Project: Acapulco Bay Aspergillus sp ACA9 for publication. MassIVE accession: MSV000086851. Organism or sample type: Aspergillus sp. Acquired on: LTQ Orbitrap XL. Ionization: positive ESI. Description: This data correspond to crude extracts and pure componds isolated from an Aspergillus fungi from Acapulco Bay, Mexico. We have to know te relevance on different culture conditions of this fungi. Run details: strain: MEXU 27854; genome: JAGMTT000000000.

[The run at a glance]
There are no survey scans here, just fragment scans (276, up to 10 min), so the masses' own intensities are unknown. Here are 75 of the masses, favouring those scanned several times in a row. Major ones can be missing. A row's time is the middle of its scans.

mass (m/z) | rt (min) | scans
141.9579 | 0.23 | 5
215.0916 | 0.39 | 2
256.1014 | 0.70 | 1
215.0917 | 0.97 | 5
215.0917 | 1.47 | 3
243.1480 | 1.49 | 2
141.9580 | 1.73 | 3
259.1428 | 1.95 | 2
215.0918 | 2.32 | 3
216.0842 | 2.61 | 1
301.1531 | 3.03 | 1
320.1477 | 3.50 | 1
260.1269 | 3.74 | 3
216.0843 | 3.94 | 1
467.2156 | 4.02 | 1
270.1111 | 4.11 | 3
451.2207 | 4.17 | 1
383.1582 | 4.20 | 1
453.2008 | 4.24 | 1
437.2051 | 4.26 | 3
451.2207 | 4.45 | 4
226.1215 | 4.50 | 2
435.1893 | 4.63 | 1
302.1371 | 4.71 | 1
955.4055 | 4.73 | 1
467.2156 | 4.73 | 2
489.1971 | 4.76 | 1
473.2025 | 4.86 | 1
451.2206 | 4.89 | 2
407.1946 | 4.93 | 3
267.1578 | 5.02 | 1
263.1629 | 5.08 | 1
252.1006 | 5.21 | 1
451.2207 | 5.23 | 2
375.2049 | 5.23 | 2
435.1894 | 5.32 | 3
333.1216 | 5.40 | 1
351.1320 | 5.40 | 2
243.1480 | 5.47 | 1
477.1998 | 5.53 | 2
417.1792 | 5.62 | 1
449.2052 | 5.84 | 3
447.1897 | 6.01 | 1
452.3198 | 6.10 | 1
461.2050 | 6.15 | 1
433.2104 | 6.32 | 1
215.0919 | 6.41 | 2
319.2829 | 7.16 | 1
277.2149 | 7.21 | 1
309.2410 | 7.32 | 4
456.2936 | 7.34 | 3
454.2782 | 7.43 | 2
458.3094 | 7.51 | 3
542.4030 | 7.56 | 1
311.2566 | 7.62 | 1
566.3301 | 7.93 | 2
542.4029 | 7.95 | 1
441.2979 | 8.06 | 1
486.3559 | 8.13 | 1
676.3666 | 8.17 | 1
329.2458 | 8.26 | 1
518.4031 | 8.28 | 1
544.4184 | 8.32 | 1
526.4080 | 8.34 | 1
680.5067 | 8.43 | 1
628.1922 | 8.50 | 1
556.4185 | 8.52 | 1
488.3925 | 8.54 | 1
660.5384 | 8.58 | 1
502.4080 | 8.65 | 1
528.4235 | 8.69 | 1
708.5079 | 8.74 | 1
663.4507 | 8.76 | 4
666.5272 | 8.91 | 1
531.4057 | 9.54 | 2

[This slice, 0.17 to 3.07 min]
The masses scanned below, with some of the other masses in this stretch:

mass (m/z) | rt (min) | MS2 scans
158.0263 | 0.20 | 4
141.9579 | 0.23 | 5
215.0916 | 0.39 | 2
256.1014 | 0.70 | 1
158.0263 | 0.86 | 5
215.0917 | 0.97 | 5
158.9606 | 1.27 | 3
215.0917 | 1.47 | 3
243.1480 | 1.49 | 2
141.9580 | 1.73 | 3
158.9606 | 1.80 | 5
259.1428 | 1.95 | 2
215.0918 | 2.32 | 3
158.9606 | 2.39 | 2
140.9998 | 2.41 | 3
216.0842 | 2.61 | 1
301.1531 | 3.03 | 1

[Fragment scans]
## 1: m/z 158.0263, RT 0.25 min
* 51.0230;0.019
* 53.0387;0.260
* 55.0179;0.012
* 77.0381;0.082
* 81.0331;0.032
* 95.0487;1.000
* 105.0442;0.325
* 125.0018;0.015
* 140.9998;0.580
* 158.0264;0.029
Neutral formula C6H7NO2S ([M+H]+); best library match Benzenesulfonamide, SMILES N=S(=O)(O)c1ccccc1.
Peak formulas, by exact mass: 53.0387 C4H5+; 55.0179 C3H3O+; 77.0381 C6H5+ phenyl; 81.0331 C5H5O+ loss of CH3NOS; 95.0487 C6H7O+ loss of HNOS; 140.9998 C6H5O2S+ loss of NH3; 158.0264 C6H8NO2S+ (precursor)

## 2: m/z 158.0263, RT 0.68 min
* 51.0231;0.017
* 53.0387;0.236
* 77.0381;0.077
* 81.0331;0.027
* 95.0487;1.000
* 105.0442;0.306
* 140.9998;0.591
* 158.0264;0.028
Neutral formula C6H7NO2S ([M+H]+); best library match Benzenesulfonamide, SMILES N=S(=O)(O)c1ccccc1.
Peak formulas, by exact mass: 53.0387 C4H5+; 77.0381 C6H5+ phenyl; 81.0331 C5H5O+ loss of CH3NOS; 95.0487 C6H7O+ loss of HNOS; 140.9998 C6H5O2S+ loss of NH3; 158.0264 C6H8NO2S+ (precursor)

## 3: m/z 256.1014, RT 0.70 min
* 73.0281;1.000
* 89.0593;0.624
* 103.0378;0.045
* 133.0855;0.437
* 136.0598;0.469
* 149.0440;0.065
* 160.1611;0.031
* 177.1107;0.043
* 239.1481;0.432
Tentative composition C8H18NO8+. This spectrum alone may not be enough to confirm it.
Peak formulas, by exact mass: 73.0281 C3H5O2+; 89.0593 C4H9O2+; 103.0378 C4H7O3+; 133.0855 C6H13O3+; 149.0440 C5H9O5+

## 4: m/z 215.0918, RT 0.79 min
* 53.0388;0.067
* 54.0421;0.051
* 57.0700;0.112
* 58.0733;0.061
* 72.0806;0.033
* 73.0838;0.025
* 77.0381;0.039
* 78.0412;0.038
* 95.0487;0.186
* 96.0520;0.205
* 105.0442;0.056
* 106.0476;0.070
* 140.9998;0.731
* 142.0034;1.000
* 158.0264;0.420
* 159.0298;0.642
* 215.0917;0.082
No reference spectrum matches. No formula scored well. Mass differences fit C4H8 to 159.0298. Fragments with one fitting formula: 105.0442 C6H5N2+, 95.0487 C6H7O+, 57.0700 C4H9+, 53.0388 C4H5+.

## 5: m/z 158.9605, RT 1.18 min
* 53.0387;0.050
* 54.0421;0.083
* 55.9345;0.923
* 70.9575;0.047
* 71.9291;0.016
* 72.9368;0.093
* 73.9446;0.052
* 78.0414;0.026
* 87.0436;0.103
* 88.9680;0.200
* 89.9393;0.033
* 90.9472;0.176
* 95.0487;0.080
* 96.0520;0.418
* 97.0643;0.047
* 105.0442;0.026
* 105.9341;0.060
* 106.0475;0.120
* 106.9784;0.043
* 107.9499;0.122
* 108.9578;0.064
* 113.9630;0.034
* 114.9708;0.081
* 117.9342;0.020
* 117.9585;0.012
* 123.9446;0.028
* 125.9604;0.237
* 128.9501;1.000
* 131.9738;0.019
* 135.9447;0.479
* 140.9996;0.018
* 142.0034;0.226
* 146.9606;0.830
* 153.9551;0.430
Likely inorganic or metal-containing ion.

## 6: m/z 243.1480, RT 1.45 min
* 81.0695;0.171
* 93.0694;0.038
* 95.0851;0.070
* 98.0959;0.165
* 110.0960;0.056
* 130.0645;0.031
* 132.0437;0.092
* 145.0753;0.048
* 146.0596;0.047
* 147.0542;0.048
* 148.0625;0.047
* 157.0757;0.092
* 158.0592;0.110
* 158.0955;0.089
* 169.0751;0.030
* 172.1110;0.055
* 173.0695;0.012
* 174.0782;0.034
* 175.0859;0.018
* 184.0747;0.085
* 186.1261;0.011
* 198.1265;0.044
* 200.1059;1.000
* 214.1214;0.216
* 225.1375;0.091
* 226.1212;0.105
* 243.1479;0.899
Ion C15H19N2O+, likely [M+H]+ of C15H18N2O; structure open.
Peak formulas, by exact mass: 81.0695 C6H9+; 95.0851 C7H11+; 98.0959 C6H12N+; 110.0960 C7H12N+; 132.0437 C8H6NO+; 145.0753 C9H9N2+ loss of C6H10O; 146.0596 C9H8NO+ loss of C6H11N; 147.0542 C8H7N2O+ loss of C7H12; 157.0757 C10H9N2+ loss of C5H10O; 158.0592 C10H8NO+ loss of C5H11N; 158.0955 C11H12N+ loss of C4H7NO; 172.1110 C12H14N+ loss of C3H5NO; 184.0747 C12H10NO+ loss of C3H9N; 198.1265 C14H16N+ loss of CH3NO; 200.1059 C13H14NO+ loss of C2H5N; 214.1214 C14H16NO+ loss of CH3N; 225.1375 C15H17N2+ loss of H2O; 226.1212 C15H16NO+ loss of NH3; 243.1479 C15H19N2O+ (precursor)

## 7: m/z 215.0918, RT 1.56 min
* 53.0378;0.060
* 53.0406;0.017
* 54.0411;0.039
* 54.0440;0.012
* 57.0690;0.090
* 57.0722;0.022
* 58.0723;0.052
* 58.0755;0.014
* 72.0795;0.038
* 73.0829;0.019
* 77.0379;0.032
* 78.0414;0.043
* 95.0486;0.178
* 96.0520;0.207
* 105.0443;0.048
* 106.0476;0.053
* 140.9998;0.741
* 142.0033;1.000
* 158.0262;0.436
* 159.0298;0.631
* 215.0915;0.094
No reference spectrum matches. No formula scored well. Mass differences fit C4H8 to 159.0298. Fragments with one fitting formula: 95.0486 C6H7O+.

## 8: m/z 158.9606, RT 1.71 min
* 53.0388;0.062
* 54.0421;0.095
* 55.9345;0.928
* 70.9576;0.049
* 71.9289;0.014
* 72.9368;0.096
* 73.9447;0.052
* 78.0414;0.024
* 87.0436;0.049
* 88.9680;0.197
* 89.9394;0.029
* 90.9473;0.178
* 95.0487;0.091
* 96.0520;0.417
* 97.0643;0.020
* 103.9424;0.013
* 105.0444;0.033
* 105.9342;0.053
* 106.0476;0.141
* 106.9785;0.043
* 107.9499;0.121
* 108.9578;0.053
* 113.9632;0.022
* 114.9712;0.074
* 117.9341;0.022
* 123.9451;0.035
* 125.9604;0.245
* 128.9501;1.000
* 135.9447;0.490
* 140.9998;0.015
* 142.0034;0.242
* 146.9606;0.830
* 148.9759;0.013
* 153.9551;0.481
Likely inorganic or metal-containing ion.

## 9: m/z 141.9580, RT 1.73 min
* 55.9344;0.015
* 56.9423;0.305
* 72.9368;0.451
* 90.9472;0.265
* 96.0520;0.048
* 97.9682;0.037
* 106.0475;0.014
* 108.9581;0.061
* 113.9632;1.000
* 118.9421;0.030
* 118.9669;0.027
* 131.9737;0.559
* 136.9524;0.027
Likely inorganic or metal-containing ion.

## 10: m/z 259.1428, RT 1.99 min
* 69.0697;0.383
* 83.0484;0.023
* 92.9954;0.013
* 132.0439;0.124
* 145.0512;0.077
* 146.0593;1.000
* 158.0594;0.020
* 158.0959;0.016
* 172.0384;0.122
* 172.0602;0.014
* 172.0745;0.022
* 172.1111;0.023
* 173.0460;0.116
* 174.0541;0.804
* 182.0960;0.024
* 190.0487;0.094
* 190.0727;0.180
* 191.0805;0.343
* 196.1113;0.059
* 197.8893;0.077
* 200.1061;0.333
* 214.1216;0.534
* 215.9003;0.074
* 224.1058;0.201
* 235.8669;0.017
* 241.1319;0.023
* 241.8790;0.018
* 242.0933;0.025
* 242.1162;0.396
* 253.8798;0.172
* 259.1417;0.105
Ion C15H19N2O2+, likely [M+H]+ of C15H18N2O2; structure open. Class: Indoles and derivatives.
Peak formulas, by exact mass: 69.0697 C5H9+; 132.0439 C8H6NO+; 146.0593 C9H8NO+; 172.0384 C10H6NO2+ loss of C5H13N; 173.0460 C10H7NO2+•; 174.0541 C10H8NO2+ loss of C5H11N; 190.0727 C10H10N2O2+•; 191.0805 C10H11N2O2+ loss of C5H8; 196.1113 C14H14N+ loss of CH5NO2; 200.1061 C13H14NO+ loss of C2H5NO; 214.1216 C14H16NO+ loss of CH3NO; 224.1058 C15H14NO+ loss of H2O + NH3; 242.1162 C15H16NO2+ loss of NH3; 259.1417 C15H19N2O2+ (precursor)
Ranked candidates for C15H18N2O2 [M+H]+: 18% 2-[3-(2-methylbut-3-en-2-yl)-2-oxo-1H-indol-3-yl]acetamide, C=CC(C)(C)C1(CC(N)=O)C(=O)Nc2ccccc21; 4% CC(C)=CCC1(CC(N)=O)C(=O)Nc2ccccc21 (in silico); 78% none of these

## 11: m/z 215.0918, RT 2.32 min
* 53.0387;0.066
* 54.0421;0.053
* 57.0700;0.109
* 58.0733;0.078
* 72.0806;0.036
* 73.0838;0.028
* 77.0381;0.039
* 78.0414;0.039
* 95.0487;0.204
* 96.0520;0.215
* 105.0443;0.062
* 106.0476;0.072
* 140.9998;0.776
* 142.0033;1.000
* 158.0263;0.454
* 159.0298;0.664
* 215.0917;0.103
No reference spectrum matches. No formula scored well. Mass differences fit C4H8 to 159.0298. Fragments with one fitting formula: 105.0443 C6H5N2+, 95.0487 C6H7O+, 57.0700 C4H9+, 53.0387 C4H5+.

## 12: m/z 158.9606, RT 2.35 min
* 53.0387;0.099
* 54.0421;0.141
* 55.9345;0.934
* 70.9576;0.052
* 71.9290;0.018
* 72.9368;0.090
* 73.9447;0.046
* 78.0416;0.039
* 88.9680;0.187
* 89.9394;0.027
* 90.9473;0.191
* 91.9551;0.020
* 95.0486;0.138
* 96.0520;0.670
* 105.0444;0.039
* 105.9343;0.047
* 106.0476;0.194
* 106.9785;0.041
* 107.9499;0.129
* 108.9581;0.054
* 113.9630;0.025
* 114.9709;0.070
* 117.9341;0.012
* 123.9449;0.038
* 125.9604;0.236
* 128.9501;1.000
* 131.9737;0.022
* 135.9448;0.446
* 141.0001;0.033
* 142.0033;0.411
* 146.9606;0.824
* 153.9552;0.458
Likely inorganic or metal-containing ion.

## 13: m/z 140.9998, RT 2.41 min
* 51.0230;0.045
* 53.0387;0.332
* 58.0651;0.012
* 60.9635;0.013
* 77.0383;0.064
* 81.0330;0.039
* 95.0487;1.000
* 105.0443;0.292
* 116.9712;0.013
The ion is C6H5O2S+. Much of the strong signal is not assigned to this ion.

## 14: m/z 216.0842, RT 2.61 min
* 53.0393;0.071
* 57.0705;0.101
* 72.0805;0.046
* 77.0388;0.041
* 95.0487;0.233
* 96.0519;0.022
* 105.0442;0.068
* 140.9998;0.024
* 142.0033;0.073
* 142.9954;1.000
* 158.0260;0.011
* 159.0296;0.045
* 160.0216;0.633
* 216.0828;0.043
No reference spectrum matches. No formula scored well. Mass differences fit C4H8 to 160.0216. Fragments with one fitting formula: 105.0442 C6H5N2+, 95.0487 C6H7O+.

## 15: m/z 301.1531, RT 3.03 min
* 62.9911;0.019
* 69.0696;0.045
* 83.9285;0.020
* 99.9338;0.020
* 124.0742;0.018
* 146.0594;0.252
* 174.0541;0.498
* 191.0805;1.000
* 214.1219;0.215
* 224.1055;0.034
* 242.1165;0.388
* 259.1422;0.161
Ion C17H21N2O3+, likely [M+H]+ of C17H20N2O3; structure open.
Peak formulas, by exact mass: 69.0696 C5H9+; 146.0594 C9H8NO+; 174.0541 C10H8NO2+; 191.0805 C10H11N2O2+; 214.1219 C14H16NO+ loss of C3H5NO2; 242.1165 C15H16NO2+ loss of C2H5NO; 259.1422 C15H19N2O2+ loss of C2H2O

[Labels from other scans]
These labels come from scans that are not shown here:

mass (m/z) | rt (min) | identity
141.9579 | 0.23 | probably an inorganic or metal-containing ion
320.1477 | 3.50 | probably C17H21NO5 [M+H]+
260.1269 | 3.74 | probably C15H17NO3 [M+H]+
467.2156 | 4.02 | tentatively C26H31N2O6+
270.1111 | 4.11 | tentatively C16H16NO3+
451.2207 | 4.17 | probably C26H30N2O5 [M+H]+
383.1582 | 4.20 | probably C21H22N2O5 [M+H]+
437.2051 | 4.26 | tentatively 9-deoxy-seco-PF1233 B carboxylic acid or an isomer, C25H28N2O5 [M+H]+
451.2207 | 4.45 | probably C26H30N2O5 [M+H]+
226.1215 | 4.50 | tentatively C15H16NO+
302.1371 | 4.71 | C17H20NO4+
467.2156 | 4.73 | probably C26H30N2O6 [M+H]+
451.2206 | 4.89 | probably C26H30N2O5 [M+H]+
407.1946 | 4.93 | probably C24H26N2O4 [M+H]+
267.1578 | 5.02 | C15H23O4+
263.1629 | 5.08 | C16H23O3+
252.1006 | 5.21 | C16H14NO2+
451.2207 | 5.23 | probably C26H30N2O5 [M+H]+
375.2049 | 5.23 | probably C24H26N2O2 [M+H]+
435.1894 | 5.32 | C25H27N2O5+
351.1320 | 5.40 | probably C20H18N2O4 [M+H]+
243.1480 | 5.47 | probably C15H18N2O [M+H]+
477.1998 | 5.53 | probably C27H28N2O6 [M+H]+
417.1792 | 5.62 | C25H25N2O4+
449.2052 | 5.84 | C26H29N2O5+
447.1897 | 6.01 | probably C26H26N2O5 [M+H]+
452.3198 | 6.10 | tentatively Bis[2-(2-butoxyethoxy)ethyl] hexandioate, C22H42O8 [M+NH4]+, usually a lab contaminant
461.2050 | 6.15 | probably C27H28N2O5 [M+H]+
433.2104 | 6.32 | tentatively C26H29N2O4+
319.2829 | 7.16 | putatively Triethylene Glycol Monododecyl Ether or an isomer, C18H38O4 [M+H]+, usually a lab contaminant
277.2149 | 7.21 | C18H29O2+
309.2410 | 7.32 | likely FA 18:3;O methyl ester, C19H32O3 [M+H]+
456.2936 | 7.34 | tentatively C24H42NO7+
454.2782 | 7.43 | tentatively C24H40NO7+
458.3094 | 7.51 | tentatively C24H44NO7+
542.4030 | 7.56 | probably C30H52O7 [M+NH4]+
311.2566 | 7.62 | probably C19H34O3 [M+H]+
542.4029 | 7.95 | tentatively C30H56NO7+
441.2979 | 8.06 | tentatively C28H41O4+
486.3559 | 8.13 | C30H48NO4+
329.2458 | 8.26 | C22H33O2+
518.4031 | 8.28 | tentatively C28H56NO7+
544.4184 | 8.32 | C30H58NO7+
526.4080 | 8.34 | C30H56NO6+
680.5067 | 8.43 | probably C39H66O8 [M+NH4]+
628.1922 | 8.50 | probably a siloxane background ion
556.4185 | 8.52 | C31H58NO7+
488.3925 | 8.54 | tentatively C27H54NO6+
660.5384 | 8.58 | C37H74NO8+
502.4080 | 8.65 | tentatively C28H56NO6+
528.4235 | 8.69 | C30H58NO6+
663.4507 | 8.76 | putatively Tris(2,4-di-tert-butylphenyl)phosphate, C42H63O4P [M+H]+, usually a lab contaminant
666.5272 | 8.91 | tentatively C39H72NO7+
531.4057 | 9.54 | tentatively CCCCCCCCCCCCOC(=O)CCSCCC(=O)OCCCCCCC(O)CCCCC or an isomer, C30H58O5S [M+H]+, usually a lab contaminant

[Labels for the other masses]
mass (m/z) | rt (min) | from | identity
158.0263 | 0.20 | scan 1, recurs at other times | putatively Benzenesulfonamide, C6H7NO2S [M+H]+ (perhaps background, or a peak's tail)
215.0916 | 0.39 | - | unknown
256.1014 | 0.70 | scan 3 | tentatively C8H18NO8+
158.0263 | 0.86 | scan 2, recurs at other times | putatively Benzenesulfonamide, C6H7NO2S [M+H]+ (perhaps background, or a peak's tail)
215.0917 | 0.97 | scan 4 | unknown
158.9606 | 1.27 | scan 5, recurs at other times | probably an inorganic or metal-containing ion (perhaps background, or a peak's tail)
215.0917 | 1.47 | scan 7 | unknown
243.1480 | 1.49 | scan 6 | probably C15H18N2O [M+H]+
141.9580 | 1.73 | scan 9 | probably an inorganic or metal-containing ion
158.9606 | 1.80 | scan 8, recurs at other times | probably an inorganic or metal-containing ion (perhaps background, or a peak's tail)
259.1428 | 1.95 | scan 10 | probably C15H18N2O2 [M+H]+
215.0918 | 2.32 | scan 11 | unknown
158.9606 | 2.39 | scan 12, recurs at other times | probably an inorganic or metal-containing ion (perhaps background, or a peak's tail)
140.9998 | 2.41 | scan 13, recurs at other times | probably C6H5O2S+ (the spectrum may be mixed) (perhaps background, or a peak's tail)
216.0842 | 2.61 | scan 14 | unknown
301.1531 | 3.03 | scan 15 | probably C17H20N2O3 [M+H]+
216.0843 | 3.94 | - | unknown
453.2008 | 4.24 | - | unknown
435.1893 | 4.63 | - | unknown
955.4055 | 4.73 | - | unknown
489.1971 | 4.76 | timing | probably [M+Na]+ of the molecule that gives 467.2156 (C26H30N2O6)
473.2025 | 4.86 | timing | probably [M+Na]+ of the molecule that gives 451.2206 (C26H30N2O5)
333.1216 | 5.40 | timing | probably [M+H-H2O]+ of the molecule that gives 351.1320 (C20H18N2O4)
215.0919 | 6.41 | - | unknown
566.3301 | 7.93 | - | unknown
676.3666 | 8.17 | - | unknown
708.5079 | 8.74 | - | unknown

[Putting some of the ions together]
- At 4.73 min, 2 masses probably come from one molecule, C26H30N2O6: 467.2156 [M+H]+ and 489.1971 [M+Na]+.
- At 4.89 min, 2 masses probably come from one molecule, C26H30N2O5: 451.2206 [M+H]+ and 473.2025 [M+Na]+.
- At 5.40 min, 2 masses probably come from one molecule, C20H18N2O4: 351.1320 [M+H]+ and 333.1216 [M+H-H2O]+.